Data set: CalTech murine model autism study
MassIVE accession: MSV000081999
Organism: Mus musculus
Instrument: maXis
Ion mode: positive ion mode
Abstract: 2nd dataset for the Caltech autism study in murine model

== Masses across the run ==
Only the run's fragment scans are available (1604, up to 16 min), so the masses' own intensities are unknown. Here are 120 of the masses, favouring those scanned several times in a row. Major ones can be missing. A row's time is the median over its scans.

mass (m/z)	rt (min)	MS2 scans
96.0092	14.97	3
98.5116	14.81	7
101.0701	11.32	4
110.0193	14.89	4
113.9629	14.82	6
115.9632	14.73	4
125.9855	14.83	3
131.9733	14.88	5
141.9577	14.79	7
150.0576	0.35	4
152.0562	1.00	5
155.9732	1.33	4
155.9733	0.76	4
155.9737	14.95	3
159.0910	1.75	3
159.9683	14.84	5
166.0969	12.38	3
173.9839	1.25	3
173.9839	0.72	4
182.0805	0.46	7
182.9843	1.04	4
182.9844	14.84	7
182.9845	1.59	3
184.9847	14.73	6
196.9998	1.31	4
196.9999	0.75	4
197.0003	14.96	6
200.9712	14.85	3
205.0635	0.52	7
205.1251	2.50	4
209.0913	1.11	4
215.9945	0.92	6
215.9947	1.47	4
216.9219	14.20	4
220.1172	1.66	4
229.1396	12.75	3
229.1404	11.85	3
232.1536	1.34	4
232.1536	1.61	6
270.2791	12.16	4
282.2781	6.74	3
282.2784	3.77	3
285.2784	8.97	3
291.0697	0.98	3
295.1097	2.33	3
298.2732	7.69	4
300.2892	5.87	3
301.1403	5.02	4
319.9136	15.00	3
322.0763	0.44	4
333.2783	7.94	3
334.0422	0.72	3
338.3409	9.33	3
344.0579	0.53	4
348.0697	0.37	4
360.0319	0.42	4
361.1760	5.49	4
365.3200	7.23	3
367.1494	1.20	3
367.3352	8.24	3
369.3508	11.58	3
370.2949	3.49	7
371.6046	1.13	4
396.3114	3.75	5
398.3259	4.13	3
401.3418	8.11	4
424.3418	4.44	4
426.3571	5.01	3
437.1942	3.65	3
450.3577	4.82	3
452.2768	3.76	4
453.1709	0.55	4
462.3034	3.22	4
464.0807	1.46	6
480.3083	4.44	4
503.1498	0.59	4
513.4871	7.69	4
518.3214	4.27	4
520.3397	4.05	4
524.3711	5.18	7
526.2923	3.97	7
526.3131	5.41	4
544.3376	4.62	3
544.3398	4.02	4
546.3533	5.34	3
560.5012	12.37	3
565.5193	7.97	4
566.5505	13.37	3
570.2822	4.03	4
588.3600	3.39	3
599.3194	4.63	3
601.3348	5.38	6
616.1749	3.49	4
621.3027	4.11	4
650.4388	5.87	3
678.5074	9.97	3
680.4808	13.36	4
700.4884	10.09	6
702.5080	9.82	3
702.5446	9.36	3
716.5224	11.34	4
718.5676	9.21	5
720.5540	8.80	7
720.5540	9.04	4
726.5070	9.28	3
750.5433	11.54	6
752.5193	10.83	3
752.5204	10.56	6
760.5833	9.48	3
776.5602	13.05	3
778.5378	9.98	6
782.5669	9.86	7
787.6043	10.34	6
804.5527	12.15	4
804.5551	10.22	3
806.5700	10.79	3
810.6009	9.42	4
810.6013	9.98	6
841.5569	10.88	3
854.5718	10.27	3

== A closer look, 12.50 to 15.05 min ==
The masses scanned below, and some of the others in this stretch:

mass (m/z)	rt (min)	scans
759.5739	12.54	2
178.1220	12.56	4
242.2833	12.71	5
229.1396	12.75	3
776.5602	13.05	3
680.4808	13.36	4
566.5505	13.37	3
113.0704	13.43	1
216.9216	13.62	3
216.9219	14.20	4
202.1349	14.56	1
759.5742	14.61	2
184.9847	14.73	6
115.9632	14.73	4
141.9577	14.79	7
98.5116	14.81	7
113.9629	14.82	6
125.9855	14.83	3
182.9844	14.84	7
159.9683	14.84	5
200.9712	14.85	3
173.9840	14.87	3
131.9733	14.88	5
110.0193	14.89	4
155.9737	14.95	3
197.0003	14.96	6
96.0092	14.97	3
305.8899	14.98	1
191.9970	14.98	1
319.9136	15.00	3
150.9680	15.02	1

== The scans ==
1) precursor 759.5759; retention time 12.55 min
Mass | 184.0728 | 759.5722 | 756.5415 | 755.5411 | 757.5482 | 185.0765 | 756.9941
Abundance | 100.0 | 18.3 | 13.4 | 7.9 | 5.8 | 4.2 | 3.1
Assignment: Likely the lipid PC 34:2 (C42H80NO8P, [M+H]+). The selected precursor is its M+1 isotope peak. Confidence 0.84.

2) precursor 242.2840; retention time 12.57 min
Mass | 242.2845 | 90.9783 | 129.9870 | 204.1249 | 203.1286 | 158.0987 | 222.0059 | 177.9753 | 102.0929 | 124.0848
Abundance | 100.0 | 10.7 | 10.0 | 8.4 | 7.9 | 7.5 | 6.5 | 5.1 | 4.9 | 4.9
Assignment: Best ion formula, uncertain: C16H36N+.

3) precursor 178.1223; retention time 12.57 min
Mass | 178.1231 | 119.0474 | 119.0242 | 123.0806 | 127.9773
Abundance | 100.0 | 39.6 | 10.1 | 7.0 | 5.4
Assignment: Best ion formula, uncertain: C11H16NO+.

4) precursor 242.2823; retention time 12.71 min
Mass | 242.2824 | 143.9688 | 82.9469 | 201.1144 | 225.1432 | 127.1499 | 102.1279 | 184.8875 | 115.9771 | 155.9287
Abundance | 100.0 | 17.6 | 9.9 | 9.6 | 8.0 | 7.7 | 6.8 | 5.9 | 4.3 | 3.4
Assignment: Best ion formula, uncertain: C16H36N+. A better scan would help confirm this.

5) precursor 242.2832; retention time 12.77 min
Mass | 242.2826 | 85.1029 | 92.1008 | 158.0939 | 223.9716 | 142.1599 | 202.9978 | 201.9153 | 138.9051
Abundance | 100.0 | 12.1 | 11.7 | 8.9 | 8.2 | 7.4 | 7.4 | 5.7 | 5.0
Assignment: Best ion formula, uncertain: C16H36N+.

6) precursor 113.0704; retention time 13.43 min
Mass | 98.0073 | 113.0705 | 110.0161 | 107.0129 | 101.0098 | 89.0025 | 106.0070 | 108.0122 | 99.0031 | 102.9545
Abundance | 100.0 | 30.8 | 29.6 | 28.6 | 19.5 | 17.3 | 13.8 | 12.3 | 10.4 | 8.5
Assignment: Best ion formula, uncertain: C5H9N2O+. This spectrum alone may not be enough to confirm it. Some main peaks are unassigned, so the spectrum may be mixed.

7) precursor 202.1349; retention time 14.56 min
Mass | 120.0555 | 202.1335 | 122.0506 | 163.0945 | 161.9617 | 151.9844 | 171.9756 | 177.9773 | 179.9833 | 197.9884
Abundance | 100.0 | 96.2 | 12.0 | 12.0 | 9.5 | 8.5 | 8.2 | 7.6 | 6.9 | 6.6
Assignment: Ion formula C11H21ClN+; adduct and structure open. A better scan would help confirm this. Some main peaks are unassigned, so the spectrum may be mixed.

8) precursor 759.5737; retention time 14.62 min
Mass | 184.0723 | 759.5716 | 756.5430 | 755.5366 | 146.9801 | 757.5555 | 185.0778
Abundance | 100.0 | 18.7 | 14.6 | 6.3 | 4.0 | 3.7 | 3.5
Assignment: [M+H]+ of PC 34:2, C42H80NO8P. The selected precursor is its M+1 isotope peak. Confidence 0.90.

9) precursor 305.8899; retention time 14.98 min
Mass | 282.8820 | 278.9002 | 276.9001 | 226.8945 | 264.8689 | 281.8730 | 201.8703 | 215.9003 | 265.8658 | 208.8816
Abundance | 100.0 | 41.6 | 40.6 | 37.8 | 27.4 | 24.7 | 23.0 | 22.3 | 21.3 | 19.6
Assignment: Reads as inorganic or metal-containing ion. Confidence 0.65.

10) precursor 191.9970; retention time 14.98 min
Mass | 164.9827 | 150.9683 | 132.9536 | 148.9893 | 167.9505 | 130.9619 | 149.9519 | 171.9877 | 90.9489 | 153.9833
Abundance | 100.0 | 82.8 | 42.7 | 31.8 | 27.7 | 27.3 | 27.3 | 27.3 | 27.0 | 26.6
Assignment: Reads as inorganic or metal-containing ion. Confidence 0.65.

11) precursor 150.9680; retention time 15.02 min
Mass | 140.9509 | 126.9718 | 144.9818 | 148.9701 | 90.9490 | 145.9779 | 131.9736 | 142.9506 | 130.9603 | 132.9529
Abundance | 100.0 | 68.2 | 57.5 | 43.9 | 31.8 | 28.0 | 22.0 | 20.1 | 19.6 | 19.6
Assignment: Reads as inorganic or metal-containing ion. Confidence 0.65.

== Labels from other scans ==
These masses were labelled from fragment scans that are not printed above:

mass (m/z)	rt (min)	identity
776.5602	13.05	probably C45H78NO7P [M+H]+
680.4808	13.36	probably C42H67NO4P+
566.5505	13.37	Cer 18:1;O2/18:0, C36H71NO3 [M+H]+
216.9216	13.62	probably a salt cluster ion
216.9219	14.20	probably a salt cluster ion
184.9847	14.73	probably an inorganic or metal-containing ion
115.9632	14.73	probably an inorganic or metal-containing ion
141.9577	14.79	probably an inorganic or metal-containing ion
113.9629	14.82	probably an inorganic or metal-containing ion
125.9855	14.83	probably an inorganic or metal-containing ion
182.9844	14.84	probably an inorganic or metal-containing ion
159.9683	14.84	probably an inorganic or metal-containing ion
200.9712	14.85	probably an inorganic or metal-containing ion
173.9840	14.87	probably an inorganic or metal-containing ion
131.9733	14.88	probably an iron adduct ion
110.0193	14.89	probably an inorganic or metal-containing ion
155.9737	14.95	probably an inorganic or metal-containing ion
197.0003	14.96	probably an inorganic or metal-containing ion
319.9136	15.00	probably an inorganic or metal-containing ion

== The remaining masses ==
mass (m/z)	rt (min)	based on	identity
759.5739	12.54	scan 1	perhaps an isotope peak of C42H81NO8P+
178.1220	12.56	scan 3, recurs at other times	tentatively C11H16NO+ (perhaps background, or a peak's tail)
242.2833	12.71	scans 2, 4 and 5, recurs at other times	tentatively C16H36N+ (perhaps background, or a peak's tail)
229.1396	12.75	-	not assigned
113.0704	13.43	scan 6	tentatively C5H9N2O+ (the spectrum may be mixed)
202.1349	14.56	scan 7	probably C11H21ClN+ (the spectrum may be mixed)
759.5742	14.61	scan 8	perhaps an isotope peak of C42H81NO8P+
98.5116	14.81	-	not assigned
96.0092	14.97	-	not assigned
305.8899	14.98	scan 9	probably an inorganic or metal-containing ion
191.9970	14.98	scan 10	probably an inorganic or metal-containing ion
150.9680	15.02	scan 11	probably an inorganic or metal-containing ion